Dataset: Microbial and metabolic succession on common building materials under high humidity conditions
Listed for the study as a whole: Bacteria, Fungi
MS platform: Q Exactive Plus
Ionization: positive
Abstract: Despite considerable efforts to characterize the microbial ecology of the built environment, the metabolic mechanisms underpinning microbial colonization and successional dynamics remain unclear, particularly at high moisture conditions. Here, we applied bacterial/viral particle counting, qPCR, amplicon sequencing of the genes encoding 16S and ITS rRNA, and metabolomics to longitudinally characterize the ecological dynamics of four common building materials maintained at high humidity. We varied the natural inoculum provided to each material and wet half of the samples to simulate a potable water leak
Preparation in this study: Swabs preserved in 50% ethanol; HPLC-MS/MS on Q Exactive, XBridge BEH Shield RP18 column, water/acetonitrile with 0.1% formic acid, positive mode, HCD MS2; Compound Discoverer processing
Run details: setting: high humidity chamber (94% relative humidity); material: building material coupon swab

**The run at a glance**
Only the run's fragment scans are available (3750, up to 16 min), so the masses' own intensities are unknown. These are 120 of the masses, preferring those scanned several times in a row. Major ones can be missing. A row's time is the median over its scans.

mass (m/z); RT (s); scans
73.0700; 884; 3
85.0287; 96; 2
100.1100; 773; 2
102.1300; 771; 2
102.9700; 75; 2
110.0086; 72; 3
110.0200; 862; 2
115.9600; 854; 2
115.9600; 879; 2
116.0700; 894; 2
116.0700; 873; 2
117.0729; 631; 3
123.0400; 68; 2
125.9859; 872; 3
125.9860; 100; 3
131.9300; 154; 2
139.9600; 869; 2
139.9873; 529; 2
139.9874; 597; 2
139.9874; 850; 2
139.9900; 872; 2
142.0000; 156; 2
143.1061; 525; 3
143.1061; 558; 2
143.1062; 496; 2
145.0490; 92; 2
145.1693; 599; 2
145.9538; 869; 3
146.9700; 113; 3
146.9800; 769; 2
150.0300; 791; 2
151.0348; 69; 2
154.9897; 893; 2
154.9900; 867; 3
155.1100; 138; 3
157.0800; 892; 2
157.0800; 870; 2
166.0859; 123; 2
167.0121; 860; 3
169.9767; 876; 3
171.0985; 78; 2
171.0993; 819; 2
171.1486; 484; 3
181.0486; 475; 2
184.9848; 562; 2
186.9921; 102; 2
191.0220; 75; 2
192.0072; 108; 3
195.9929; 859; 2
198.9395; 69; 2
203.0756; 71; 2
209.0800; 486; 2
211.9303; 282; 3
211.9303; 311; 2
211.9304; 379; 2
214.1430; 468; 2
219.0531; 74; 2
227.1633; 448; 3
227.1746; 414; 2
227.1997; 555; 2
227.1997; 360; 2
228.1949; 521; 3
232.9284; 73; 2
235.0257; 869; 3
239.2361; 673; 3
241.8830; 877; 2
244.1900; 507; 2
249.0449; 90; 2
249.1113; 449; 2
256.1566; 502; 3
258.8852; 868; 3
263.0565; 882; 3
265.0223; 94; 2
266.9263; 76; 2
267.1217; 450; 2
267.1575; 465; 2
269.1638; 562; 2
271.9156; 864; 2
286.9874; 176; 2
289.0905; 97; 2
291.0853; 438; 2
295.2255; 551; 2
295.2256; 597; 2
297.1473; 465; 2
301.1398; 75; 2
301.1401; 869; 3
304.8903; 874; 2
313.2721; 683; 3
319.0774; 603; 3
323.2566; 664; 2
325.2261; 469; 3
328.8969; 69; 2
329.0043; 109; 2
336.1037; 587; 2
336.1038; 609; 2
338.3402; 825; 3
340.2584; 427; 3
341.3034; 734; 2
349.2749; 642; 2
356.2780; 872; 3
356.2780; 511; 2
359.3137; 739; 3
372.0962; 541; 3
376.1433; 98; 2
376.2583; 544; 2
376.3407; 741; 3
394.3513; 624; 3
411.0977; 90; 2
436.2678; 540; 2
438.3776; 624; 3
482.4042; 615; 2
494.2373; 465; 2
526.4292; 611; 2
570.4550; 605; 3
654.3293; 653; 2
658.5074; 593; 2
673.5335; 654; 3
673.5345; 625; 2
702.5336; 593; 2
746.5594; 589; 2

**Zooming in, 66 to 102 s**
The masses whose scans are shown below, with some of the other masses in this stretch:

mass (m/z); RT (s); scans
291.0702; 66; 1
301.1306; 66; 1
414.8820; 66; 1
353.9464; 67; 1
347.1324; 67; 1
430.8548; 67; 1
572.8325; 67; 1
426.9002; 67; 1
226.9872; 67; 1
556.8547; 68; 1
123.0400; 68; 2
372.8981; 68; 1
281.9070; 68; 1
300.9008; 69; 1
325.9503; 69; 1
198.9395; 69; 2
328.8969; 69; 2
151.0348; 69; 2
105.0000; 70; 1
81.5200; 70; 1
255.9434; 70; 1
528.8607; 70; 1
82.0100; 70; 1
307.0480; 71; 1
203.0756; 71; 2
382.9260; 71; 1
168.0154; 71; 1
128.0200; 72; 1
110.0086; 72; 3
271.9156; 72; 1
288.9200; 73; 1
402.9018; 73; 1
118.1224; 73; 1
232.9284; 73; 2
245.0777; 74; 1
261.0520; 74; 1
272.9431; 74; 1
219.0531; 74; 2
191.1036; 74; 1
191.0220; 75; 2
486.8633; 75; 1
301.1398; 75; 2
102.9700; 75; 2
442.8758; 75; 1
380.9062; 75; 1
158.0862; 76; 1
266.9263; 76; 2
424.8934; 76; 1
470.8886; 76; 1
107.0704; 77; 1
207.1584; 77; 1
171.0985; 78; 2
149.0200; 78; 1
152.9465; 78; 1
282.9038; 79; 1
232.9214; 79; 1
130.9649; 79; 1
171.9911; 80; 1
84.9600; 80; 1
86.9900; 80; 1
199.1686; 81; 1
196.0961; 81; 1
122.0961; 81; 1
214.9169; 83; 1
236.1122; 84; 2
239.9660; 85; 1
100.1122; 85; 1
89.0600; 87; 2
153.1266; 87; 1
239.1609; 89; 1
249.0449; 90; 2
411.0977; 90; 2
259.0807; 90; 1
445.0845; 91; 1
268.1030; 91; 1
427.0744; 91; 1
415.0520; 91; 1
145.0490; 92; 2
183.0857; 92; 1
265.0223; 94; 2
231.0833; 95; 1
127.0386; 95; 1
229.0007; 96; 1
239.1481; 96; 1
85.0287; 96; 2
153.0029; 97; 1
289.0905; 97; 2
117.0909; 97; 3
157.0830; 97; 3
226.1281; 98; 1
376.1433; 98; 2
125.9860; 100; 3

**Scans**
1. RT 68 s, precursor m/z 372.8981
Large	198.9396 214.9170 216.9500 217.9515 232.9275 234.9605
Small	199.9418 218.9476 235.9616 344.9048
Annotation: Reads as inorganic or metal-containing ion.

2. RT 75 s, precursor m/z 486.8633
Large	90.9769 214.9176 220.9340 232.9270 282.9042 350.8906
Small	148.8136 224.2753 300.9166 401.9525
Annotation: Reads as inorganic or metal-containing ion.

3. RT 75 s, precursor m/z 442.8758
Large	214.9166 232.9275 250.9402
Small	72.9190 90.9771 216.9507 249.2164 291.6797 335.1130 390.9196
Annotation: Reads as inorganic or metal-containing ion.

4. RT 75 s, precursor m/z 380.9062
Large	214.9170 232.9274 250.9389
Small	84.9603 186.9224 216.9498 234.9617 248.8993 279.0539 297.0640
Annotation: Reads as inorganic or metal-containing ion.

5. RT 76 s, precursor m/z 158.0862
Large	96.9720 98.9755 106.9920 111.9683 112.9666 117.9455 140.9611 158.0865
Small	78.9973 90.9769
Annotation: Tentative composition C6H14NaO3+. What was isolated is the M+1 isotope of that ion.

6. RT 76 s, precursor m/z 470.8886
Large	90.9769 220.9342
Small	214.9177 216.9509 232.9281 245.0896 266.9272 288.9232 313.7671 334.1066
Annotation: Reads as inorganic or metal-containing ion.

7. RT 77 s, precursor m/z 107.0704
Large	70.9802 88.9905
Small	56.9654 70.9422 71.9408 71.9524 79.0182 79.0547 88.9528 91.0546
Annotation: Tentative composition C4H11O3+. Another ion of the same compound would help confirm this. Much of the strong signal is not assigned to this ion.

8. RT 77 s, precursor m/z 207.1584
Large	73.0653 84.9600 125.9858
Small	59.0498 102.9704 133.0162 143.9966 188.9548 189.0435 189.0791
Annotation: Ion C10H23O4+, likely [M+H]+ of C10H22O4; structure open. Much of the strong signal is not assigned to this ion.

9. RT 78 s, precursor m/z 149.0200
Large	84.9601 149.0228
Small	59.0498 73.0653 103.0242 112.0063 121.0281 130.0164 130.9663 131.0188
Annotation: No confident match or formula.

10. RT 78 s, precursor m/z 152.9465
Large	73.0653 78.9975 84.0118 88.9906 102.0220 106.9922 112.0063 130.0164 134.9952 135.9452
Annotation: No annotation.

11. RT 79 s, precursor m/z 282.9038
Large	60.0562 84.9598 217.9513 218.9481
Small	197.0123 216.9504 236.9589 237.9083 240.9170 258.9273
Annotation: Reads as inorganic or metal-containing ion.

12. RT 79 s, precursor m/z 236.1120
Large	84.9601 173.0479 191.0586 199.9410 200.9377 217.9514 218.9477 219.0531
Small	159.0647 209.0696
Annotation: Ion C9H18NO6+, likely [M+NH4]+ of C9H14O6; structure open. Much of the strong signal is not assigned to this ion.

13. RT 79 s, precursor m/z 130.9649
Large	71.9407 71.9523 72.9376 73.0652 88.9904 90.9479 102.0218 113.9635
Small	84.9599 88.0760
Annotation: Losses from the precursor: CH2O2 to 84.9599.

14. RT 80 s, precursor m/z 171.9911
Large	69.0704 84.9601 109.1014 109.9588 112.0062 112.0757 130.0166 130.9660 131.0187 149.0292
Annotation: Reads as inorganic or metal-containing ion. This scan alone may not settle the call.

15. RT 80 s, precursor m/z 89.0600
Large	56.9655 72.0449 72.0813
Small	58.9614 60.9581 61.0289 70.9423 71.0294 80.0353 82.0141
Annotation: The ion is C4H9O2+. This scan alone may not settle the call. Much of the strong signal is not assigned to this ion.

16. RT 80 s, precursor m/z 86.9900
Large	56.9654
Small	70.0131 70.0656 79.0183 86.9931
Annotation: Reads as inorganic or metal-containing ion.

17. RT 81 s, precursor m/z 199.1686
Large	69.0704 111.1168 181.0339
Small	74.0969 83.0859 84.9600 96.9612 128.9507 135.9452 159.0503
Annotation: Ion C12H23O2+, likely [M+H]+ of C12H22O2; structure open.
Peaks:
- m/z 69.0704 C5H9+
- m/z 83.0859 C6H11+
- m/z 111.1168 C8H15+

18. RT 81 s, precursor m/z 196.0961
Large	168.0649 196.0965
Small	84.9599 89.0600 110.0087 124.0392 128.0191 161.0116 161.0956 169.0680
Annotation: Ion C10H14NO3+, likely [M]+ of C10H14NO3; structure open.
Structure candidates for C10H14NO3 [M]+, most likely first:
- CCOC(=O)c1ccc[n+](CCO)c1 (in silico), p=0.13
- CCOC(=O)c1cc[n+](CCO)cc1 (in silico), p=0.07
- other, p=0.80
Peaks:
- m/z 89.0600 C4H9O2+
- m/z 124.0392 C6H6NO2+
- m/z 168.0649 C8H10NO3+
- m/z 196.0965 C10H14NO3+ precursor

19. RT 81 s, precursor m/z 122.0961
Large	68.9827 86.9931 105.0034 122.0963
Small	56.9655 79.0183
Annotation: Tentative composition C8H12N+. This scan alone may not settle the call. Much of the strong signal is not assigned to this ion.

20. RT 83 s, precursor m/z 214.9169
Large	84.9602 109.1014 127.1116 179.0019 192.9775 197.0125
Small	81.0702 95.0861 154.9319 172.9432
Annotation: Not annotated.

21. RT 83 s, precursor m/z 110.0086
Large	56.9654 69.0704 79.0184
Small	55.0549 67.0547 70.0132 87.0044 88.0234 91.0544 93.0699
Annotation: Unknown.

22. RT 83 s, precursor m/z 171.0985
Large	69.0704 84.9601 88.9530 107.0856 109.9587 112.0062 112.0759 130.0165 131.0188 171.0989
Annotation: Tentative composition C7H16NaO3+. Another ion of the same compound would help confirm this. Much of the strong signal is not assigned to this ion.

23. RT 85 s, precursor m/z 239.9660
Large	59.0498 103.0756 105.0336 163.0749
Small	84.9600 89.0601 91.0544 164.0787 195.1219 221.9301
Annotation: Reads as inorganic or metal-containing ion. This scan alone may not settle the call.

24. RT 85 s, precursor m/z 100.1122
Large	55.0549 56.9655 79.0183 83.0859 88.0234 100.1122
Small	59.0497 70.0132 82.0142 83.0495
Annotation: The ion is C6H14N+.

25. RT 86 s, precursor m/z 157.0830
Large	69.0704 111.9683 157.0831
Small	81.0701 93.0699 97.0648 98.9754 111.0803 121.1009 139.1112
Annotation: Tentative composition C6H14NaO3+.

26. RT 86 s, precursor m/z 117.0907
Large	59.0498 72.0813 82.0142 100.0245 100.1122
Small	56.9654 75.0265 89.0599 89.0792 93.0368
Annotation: Tentative composition C6H13O2+. Much of the strong signal is not assigned to this ion.

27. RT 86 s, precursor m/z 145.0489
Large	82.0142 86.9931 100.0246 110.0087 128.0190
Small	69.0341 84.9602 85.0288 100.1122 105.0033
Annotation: The ion is C6H9O4+. This scan alone may not settle the call.

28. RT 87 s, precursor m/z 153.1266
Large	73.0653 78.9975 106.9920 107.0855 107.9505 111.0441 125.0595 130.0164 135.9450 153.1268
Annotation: The ion is C10H17O+. Much of the strong signal is not assigned to this ion.

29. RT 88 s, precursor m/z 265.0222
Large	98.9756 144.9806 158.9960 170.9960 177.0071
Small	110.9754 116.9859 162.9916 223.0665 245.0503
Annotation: Reads as calcium adduct ion (CaC7H13O8+).

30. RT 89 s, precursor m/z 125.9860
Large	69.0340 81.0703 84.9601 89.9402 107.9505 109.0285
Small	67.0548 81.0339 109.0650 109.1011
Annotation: Reads as calcium adduct ion (CaC3H4NO2+). This scan alone may not settle the call.

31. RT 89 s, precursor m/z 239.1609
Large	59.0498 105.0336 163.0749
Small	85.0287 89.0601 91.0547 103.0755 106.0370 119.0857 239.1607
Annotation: Tentative composition C12H24NaO3+. The call may need more than this one scan.

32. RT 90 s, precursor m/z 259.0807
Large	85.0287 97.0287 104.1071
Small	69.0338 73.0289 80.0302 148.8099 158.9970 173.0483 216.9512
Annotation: The ion is C11H15O7+. This scan alone may not settle the call. Much of the strong signal is not assigned to this ion.

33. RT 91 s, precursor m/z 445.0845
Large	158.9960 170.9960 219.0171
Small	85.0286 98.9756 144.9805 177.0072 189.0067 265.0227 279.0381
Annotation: Losses from the precursor: C6H12O6 to 265.0227. By mass alone: 85.0286 C4H5O2+.

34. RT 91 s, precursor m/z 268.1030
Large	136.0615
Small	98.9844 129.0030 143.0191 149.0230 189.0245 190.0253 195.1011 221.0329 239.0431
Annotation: Ion C10H14N5O4+, likely [M+H]+ of C10H13N5O4; structure open.
Peaks:
- m/z 136.0615 C5H6N5+
- m/z 195.1011 C9H13N3O2+•

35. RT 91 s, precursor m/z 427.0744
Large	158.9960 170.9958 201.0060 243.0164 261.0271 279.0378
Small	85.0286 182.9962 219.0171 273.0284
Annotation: Reads as metal adduct ion.

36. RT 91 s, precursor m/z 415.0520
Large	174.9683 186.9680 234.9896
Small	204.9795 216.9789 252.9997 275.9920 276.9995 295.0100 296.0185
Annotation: Reads as inorganic or metal-containing ion.

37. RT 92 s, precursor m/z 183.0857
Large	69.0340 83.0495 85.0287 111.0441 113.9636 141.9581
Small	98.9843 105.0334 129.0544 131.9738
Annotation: The ion is C6H15O6+.
Peaks:
- m/z 69.0340 C4H5O+
- m/z 83.0495 C5H7O+
- m/z 85.0287 C4H5O2+
- m/z 111.0441 C6H7O2+
- m/z 129.0544 C6H9O3+

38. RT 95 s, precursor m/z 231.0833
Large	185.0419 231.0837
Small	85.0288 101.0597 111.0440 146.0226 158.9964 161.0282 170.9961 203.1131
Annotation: The ion is C8H16NaO6+. This scan alone may not settle the call.

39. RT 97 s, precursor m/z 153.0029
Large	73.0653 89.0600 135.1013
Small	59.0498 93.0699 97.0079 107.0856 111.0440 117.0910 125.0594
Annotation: Unknown.

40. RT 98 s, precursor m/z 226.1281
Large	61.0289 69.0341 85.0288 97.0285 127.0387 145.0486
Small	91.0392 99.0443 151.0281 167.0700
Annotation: Tentatively Eleutheroside C, CCOC1OC(CO)C(O)C(O)C1O or a related isomer (C8H16O6, [M+NH4]+). Likely class: Organooxygen compounds.
Peaks:
- m/z 61.0289 C2H5O2+
- m/z 69.0341 C4H5O+
- m/z 85.0288 C4H5O2+
- m/z 91.0392 C3H7O3+
- m/z 97.0285 C5H5O2+
- m/z 99.0443 C5H7O2+
- m/z 127.0387 C6H7O3+
- m/z 145.0486 C6H9O4+

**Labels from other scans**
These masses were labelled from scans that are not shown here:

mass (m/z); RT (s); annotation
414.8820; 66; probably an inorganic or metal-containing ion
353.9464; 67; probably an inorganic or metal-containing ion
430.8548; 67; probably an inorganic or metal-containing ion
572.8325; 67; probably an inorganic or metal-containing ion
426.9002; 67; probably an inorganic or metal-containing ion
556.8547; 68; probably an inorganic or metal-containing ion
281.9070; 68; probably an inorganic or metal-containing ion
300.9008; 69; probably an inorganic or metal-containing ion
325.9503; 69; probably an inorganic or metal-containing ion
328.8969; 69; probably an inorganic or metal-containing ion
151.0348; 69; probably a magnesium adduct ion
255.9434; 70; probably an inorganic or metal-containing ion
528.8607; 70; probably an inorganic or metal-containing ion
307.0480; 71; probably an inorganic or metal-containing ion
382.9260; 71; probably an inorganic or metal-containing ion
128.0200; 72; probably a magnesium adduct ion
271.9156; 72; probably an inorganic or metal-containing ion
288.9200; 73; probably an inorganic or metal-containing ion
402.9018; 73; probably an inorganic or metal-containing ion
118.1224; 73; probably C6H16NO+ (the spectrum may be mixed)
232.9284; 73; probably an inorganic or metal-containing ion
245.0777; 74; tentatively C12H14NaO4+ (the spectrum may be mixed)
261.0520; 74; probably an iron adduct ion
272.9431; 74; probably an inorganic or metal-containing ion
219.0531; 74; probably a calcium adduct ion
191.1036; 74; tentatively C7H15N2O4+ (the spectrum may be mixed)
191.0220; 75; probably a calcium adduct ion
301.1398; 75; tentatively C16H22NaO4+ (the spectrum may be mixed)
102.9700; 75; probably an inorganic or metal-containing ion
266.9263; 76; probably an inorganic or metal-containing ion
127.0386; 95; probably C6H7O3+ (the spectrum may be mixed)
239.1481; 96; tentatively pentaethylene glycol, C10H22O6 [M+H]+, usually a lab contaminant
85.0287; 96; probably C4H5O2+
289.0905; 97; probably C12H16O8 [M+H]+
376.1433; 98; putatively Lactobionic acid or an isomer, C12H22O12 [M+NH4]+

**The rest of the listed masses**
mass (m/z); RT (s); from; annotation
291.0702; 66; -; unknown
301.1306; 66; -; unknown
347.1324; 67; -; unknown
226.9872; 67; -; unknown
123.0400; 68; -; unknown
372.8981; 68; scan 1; probably an inorganic or metal-containing ion
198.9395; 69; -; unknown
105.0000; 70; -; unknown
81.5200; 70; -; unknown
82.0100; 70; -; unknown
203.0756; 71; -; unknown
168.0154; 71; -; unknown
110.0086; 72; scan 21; unknown
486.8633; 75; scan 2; probably an inorganic or metal-containing ion
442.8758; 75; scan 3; probably an inorganic or metal-containing ion
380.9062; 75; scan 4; probably an inorganic or metal-containing ion
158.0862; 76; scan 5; perhaps an isotope peak of C6H14NaO3+
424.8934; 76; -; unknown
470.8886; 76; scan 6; probably an inorganic or metal-containing ion
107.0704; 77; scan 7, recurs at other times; tentatively C4H11O3+ (the spectrum may be mixed) (perhaps background, or a peak's tail)
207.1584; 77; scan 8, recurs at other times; probably C10H22O4 [M+H]+ (the spectrum may be mixed) (perhaps background, or a peak's tail)
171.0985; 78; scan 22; tentatively C7H16NaO3+ (the spectrum may be mixed)
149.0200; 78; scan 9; unknown
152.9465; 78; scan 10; unknown
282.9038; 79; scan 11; probably an inorganic or metal-containing ion
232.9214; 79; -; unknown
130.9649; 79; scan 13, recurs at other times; unknown (perhaps background, or a peak's tail)
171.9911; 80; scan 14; probably an inorganic or metal-containing ion
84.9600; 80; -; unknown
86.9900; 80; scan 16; probably an inorganic or metal-containing ion
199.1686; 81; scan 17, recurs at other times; probably C12H22O2 [M+H]+ (perhaps background, or a peak's tail)
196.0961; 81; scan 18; probably C10H14NO3 [M]+
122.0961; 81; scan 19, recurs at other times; tentatively C8H12N+ (the spectrum may be mixed) (perhaps background, or a peak's tail)
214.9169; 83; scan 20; unknown
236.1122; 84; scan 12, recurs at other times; probably C9H14O6 [M+NH4]+ (the spectrum may be mixed) (perhaps background, or a peak's tail)
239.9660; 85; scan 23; probably an inorganic or metal-containing ion
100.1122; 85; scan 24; probably C6H14N+
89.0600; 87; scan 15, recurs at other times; probably C4H9O2+ (the spectrum may be mixed) (perhaps background, or a peak's tail)
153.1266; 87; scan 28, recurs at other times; probably C10H17O+ (the spectrum may be mixed) (perhaps background, or a peak's tail)
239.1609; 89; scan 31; tentatively C12H24NaO3+
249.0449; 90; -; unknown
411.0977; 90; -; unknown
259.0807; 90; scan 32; probably C11H15O7+ (the spectrum may be mixed)
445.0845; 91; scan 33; unknown
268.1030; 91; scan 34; probably C10H13N5O4 [M+H]+
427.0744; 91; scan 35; probably a metal adduct ion
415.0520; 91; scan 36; probably an inorganic or metal-containing ion
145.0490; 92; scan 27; probably C6H9O4+
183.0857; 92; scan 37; C6H15O6+
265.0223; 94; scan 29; probably a calcium adduct ion
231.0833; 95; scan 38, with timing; probably [M+Na]+ of the molecule that gives 226.1281 (tentatively Eleutheroside C or an isomer)
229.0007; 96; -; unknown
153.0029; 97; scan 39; unknown
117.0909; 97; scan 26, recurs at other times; tentatively C6H13O2+ (the spectrum may be mixed) (perhaps background, or a peak's tail)
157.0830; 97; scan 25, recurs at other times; tentatively C6H14NaO3+ (perhaps background, or a peak's tail)
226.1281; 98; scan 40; tentatively Eleutheroside C or an isomer, C8H16O6 [M+NH4]+
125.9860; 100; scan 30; probably a calcium adduct ion

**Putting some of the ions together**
- At 98 s, 2 masses probably come from one molecule, tentatively Eleutheroside C or an isomer (C8H16O6): 226.1281 [M+NH4]+ and 231.0833 [M+Na]+.